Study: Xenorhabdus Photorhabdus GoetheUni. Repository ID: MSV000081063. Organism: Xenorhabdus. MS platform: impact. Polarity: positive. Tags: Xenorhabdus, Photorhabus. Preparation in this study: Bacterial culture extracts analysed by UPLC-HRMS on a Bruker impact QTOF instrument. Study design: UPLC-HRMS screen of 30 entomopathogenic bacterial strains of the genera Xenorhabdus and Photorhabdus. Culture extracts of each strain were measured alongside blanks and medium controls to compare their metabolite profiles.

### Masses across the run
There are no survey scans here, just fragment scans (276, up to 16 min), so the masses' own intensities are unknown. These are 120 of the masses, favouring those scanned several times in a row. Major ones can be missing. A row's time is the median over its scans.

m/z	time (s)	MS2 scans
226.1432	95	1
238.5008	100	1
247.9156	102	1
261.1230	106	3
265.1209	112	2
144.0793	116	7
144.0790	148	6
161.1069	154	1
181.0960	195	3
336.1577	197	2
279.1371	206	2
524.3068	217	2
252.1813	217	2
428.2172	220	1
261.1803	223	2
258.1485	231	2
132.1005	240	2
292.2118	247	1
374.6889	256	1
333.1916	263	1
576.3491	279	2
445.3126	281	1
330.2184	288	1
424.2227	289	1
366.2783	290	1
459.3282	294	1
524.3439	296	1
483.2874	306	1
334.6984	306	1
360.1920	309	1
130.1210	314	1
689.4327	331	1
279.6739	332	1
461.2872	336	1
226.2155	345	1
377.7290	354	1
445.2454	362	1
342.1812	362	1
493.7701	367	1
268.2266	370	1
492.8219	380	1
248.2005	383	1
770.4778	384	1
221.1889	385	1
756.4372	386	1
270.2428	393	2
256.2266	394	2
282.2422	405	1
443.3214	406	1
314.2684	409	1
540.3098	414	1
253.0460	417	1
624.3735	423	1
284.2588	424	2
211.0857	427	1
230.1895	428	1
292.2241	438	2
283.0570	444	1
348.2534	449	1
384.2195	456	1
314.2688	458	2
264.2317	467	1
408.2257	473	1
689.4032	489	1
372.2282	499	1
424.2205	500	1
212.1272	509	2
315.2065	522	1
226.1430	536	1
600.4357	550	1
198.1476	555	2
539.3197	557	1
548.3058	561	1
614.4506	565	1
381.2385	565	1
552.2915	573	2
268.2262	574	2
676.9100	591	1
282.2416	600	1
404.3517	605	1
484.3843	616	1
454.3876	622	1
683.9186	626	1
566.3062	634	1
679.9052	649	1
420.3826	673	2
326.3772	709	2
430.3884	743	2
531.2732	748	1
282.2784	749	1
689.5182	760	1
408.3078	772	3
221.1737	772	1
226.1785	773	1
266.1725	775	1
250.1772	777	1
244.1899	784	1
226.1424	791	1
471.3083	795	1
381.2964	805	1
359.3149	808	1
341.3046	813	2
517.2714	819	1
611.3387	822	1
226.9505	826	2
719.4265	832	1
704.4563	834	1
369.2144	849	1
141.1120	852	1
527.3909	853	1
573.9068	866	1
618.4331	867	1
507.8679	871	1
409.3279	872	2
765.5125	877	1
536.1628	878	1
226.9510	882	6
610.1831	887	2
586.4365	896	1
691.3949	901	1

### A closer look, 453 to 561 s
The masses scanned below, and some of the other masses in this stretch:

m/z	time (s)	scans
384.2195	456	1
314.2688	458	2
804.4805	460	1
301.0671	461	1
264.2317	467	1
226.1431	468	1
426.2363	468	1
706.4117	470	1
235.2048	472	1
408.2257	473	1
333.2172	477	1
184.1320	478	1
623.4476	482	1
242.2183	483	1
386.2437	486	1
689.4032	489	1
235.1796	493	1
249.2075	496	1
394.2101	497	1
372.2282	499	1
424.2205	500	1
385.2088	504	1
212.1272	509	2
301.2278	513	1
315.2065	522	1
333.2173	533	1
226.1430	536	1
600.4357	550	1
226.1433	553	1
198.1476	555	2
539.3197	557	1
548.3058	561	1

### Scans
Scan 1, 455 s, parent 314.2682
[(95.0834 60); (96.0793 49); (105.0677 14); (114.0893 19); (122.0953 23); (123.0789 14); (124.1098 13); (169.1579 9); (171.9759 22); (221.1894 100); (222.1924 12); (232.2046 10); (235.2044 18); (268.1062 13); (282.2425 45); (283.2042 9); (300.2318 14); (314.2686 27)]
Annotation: Likely formula C18H35NO3 ([M+H]+, ion C18H36NO3+). Confidence 0.93.
Peak formulas, by exact mass: 95.0834 = C7H11+; 96.0793 = C6H10N+; 105.0677 = C8H9+; 114.0893 = C6H12NO+; 122.0953 = C8H12N+; 123.0789 = C8H11O+; 124.1098 = C8H14N+; 169.1579 = C11H21O+; 221.1894 = C15H25O+; 232.2046 = C16H26N+; 235.2044 = C16H27O+; 282.2425 = C17H32NO2+ loss of CH4O; 314.2686 = C18H36NO3+ precursor

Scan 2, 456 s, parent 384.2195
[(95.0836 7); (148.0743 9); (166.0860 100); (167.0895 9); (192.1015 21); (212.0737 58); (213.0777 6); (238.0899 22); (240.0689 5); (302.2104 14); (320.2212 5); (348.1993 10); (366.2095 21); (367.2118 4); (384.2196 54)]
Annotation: Precursor loses H2O to 366.2095, 2 H2O to 348.1993. Formula candidates: C20H34NO4S+ 0.66. If C20H34NO4S+: assigned ions: 366.2095 C20H32NO3S+, 348.1993 C20H30NO2S+, 240.0689 C11H14NO3S+, 238.0899 C12H16NO2S+, 212.0737 C10H14NO2S+, 166.0860 C9H12NO2+, 148.0743 C9H10NO+, 95.0836 C7H11+. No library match.

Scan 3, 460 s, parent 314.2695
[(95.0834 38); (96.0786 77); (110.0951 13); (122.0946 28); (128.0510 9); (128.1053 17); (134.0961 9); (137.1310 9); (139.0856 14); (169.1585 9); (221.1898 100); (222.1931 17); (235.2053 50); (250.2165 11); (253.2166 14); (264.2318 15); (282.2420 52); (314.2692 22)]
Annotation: Likely formula C18H35NO3 ([M+H]+, ion C18H36NO3+). Confidence 0.95.
Peak formulas, by exact mass: 95.0834 = C7H11+; 96.0786 = C6H10N+; 110.0951 = C7H12N+; 122.0946 = C8H12N+; 128.1053 = C7H14NO+; 134.0961 = C9H12N+; 137.1310 = C10H17+; 169.1585 = C11H21O+; 221.1898 = C15H25O+; 235.2053 = C16H27O+; 250.2165 = C16H28NO+; 253.2166 = C16H29O2+ loss of C2H7NO; 264.2318 = C17H30NO+; 282.2420 = C17H32NO2+ loss of CH4O; 314.2692 = C18H36NO3+ precursor

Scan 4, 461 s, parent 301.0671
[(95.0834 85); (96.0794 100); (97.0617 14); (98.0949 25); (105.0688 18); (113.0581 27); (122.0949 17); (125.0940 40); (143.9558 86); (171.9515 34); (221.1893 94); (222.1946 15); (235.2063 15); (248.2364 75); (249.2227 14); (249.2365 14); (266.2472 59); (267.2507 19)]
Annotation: Low-mass fragments fit 98.0949 C6H12N+. No confident formula. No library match.

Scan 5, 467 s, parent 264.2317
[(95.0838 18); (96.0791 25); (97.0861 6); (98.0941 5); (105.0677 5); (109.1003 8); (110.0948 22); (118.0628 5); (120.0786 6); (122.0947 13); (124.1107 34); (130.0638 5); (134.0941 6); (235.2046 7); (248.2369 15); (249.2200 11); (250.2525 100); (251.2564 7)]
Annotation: Best ion formula, uncertain: C17H30NO+.

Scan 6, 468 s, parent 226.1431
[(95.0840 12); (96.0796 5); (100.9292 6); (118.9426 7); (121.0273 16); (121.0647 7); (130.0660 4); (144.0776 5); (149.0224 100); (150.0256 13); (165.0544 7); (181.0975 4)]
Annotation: Best ion formula, uncertain: C12H20NO3+. Some main peaks are unassigned, so the spectrum may be mixed.

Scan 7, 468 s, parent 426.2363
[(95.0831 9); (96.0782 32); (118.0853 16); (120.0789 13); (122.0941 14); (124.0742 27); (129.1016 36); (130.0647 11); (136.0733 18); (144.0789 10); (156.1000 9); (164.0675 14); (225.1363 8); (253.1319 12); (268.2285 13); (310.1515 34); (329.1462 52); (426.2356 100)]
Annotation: Low-mass fragments fit 118.0853 C5H12NO2+. Formula candidates: C24H32N3O4+ 0.39. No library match.

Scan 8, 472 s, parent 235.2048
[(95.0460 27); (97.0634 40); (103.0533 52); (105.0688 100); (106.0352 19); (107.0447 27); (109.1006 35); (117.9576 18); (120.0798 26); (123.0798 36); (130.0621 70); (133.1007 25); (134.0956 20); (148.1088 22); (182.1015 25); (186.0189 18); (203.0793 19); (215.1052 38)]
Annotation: Low-mass fragments fit 109.1006 C8H13+. No confident formula. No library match.

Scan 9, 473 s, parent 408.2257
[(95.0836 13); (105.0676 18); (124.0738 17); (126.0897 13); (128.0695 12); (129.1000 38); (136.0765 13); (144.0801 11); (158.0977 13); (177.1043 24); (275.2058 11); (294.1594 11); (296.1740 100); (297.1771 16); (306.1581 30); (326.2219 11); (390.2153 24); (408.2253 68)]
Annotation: Precursor loses H2O to 390.2153. No confident formula. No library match.

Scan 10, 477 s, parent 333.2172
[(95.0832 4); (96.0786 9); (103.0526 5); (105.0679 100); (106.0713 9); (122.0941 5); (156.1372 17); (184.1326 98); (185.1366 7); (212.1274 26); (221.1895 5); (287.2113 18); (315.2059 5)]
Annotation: Likely formula C19H28N2O3 ([M+H]+, ion C19H29N2O3+). Confidence 0.94.
Peak formulas, by exact mass: 95.0832 = C7H11+; 96.0786 = C6H10N+; 103.0526 = C8H7+; 105.0679 = C8H9+; 122.0941 = C8H12N+; 156.1372 = C9H18NO+; 184.1326 = C10H18NO2+; 212.1274 = C11H18NO3+; 221.1895 = C15H25O+; 287.2113 = C18H27N2O+ loss of CH2O2; 315.2059 = C19H27N2O2+ loss of H2O

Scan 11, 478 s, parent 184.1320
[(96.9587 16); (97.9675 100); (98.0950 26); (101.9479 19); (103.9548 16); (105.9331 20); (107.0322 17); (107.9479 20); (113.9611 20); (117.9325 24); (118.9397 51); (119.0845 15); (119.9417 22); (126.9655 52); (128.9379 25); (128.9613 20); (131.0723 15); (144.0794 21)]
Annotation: Best ion formula, uncertain: C10H18NO2+. Some main peaks are unassigned, so the spectrum may be mixed.

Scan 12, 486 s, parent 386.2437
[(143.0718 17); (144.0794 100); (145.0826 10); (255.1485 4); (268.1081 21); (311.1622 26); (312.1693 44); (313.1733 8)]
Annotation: Formula candidates: C22H32N3O3+ 0.25. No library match.

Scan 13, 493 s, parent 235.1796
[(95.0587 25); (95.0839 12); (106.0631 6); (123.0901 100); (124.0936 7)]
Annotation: Likely formula C14H22N2O ([M+H]+, ion C14H23N2O+). Confidence 0.78.
Peak formulas, by exact mass: 95.0587 = C5H7N2+; 95.0839 = C7H11+; 106.0631 = C7H8N+; 123.0901 = C7H11N2+
Possible structures for C14H22N2O [M+H]+ (probability): 2-(4,5,6,7-tetrahydrobenzimidazol-1-yl)cycloheptan-1-ol, OC1CCCCCC1n1cnc2c1CCCC2, p=0.08; CC1CCC(O)C(n2cnc3c2CCCC3)C1, p=0.04; other, p=0.88

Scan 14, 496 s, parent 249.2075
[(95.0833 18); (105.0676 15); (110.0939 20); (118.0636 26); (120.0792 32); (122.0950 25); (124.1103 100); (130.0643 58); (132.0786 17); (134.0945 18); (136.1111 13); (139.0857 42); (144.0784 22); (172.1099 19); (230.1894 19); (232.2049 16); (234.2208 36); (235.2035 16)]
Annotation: No confident formula. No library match.

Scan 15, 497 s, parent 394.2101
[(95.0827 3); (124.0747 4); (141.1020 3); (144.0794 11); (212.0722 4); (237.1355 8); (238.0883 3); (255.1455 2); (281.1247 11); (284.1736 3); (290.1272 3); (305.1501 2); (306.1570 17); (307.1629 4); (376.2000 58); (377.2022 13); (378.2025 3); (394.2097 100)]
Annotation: Precursor loses H2O to 376.2000. Formula candidates: C21H27F3N3O+ 0.86. If right, neutral C21H26F3N3O, [M+H]+. If C21H27F3N3O+: assigned ions: 376.2000 C21H25F3N3+, 305.1501 C19H20F3+, 284.1736 C17H22N3O+, 281.1247 C15H16F3N2+, 255.1455 C16H19N2O+, 141.1020 C7H13N2O+, 124.0747 C7H10NO+. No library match.

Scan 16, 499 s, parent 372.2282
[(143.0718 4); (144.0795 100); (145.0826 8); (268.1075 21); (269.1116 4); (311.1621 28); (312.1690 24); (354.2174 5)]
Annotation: Best ion formula, uncertain: C21H30N3O3+. Confidence 0.67.
Peak formulas, by exact mass: 144.0795 = C10H10N+; 311.1621 = C20H23O3+ loss of CH7N3; 312.1690 = C18H22N3O2+ loss of C3H8O; 354.2174 = C21H28N3O2+ loss of H2O

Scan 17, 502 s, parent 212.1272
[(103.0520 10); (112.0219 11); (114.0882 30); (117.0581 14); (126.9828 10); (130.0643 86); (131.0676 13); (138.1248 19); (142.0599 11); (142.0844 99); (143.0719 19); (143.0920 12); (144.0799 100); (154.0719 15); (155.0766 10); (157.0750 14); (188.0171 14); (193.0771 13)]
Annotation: Likely formula C11H17NO3 ([M+H]+, ion C11H18NO3+). Confidence 0.74.
Peak formulas, by exact mass: 103.0520 = C8H7+; 130.0643 = C9H8N+; 138.1248 = C9H16N+ loss of C2H2O3; 142.0844 = C7H12NO2+ loss of C4H6O; 144.0799 = C10H10N+

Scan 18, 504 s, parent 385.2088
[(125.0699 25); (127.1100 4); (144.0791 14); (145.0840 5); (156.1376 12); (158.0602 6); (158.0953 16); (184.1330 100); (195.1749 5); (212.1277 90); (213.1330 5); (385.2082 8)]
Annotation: Low-mass fragments fit 158.0953 C11H12N+. Formula candidates: C22H29N2O4+ 0.15. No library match.

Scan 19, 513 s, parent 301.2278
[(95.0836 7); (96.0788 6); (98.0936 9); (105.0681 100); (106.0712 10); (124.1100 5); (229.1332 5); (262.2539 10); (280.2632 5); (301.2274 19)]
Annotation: Formula candidates: C19H29N2O+ 0.17. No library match.

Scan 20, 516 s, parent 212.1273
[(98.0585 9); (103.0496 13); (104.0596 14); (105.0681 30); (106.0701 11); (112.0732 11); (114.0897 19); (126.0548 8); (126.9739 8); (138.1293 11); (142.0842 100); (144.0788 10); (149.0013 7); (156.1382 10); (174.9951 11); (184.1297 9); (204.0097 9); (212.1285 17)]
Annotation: Best ion formula, uncertain: C11H18NO3+. Confidence 0.83.
Peak formulas, by exact mass: 98.0585 = C5H8NO+; 105.0681 = C8H9+; 112.0732 = C6H10NO+; 114.0897 = C6H12NO+ loss of C5H6O2; 126.0548 = C6H8NO2+ loss of C5H10O; 142.0842 = C7H12NO2+ loss of C4H6O; 144.0788 = C10H10N+; 156.1382 = C9H18NO+ loss of C2O2; 184.1297 = C10H18NO2+ loss of CO; 212.1285 = C11H18NO3+ precursor

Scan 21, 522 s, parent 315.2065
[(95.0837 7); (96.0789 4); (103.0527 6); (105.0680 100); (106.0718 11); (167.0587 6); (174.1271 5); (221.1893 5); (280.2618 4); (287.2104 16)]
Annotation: Precursor loses CO to 287.2104. Formula candidates: C19H27N2O2+ 0.31. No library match.

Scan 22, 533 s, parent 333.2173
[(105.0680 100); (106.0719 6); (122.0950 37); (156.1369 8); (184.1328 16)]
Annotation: Likely formula C19H28N2O3 ([M+H]+, ion C19H29N2O3+). Confidence 0.93.
Peak formulas, by exact mass: 105.0680 = C8H9+; 122.0950 = C8H12N+; 156.1369 = C9H18NO+; 184.1328 = C10H18NO2+

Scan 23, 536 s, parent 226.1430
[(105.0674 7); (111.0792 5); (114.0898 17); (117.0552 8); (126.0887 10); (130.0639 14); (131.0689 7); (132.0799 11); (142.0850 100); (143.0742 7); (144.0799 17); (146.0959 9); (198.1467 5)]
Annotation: Likely formula C12H19NO3 ([M+H]+, ion C12H20NO3+). Confidence 0.81.
Peak formulas, by exact mass: 105.0674 = C8H9+; 111.0792 = C7H11O+; 114.0898 = C6H12NO+; 117.0552 = C5H9O3+; 126.0887 = C7H12NO+; 130.0639 = C9H8N+; 132.0799 = C9H10N+; 142.0850 = C7H12NO2+ loss of C5H8O; 144.0799 = C10H10N+; 146.0959 = C10H12N+; 198.1467 = C11H20NO2+ loss of CO

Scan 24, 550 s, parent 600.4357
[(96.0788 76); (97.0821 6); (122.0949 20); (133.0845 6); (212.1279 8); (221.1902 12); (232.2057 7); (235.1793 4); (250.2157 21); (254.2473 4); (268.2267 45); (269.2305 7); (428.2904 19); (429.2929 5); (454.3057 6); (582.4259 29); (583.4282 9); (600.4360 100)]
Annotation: Precursor loses H2O to 582.4259. Formula candidates: C33H63NO6P+ 0.77; C35H58N3O5+ 0.11. If right, neutral C33H62NO6P, [M+H]+. If C33H63NO6P+: fragments: 582.4259 C33H61NO5P+, 454.3057 C25H45NO4P+, 428.2904 C23H43NO4P+, 268.2267 C16H30NO2+, 254.2473 C16H32NO+, 250.2157 C16H28NO+, 232.2057 C16H26N+, 221.1902 C15H25O+, 212.1279 C11H18NO3+, 122.0949 C8H12N+, 96.0788 C6H10N+. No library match.

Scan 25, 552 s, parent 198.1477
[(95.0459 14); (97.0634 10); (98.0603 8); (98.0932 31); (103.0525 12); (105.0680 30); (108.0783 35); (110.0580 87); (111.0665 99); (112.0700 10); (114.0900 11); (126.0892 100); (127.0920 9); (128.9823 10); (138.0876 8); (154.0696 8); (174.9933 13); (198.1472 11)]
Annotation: Likely formula C11H19NO2 ([M+H]+, ion C11H20NO2+). Confidence 0.81.
Peak formulas, by exact mass: 97.0634 = C6H9O+; 98.0603 = C5H8NO+; 103.0525 = C8H7+; 105.0680 = C8H9+; 108.0783 = C7H10N+ loss of C4H10O2; 110.0580 = C6H8NO+ loss of C5H12O; 114.0900 = C6H12NO+ loss of C5H8O; 126.0892 = C7H12NO+ loss of C4H8O; 198.1472 = C11H20NO2+ precursor

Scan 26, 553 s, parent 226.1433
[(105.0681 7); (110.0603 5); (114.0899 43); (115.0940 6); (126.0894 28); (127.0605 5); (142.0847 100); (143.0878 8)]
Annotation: Composition C12H20NO3+; not identified further. Confidence 0.99.
Peak formulas, by exact mass: 105.0681 = C8H9+; 110.0603 = C6H8NO+; 114.0899 = C6H12NO+; 126.0894 = C7H12NO+; 142.0847 = C7H12NO2+ loss of C5H8O

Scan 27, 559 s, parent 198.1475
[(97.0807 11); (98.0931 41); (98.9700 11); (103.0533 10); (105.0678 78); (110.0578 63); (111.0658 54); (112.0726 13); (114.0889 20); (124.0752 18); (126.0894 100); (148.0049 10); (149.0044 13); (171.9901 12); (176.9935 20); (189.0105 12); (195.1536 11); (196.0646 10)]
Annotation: Best ion formula, uncertain: C11H20NO2+. Confidence 0.82.
Peak formulas, by exact mass: 103.0533 = C8H7+; 105.0678 = C8H9+; 110.0578 = C6H8NO+ loss of C5H12O; 114.0889 = C6H12NO+ loss of C5H8O; 124.0752 = C7H10NO+ loss of C4H10O; 126.0894 = C7H12NO+ loss of C4H8O

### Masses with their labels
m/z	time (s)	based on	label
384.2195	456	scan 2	unknown
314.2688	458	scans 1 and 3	probably C18H35NO3 [M+H]+
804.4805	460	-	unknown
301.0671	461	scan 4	unknown
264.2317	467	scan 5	tentatively C17H30NO+
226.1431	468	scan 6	tentatively C12H20NO3+ (the spectrum may be mixed)
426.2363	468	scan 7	unknown
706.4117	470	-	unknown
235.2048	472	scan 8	unknown
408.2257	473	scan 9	unknown
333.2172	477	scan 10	probably C19H28N2O3 [M+H]+
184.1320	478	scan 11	tentatively C10H18NO2+ (the spectrum may be mixed)
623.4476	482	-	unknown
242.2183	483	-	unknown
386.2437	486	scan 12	unknown
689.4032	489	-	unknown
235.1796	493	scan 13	probably C14H22N2O [M+H]+
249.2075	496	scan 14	unknown
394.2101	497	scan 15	unknown
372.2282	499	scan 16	tentatively C21H30N3O3+
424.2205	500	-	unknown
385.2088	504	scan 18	unknown
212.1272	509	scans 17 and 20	probably C11H17NO3 [M+H]+
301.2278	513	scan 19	unknown
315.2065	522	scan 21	unknown
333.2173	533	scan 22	probably C19H28N2O3 [M+H]+
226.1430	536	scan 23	probably C12H19NO3 [M+H]+
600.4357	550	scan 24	unknown
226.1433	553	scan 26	C12H20NO3+
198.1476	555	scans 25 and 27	probably C11H19NO2 [M+H]+
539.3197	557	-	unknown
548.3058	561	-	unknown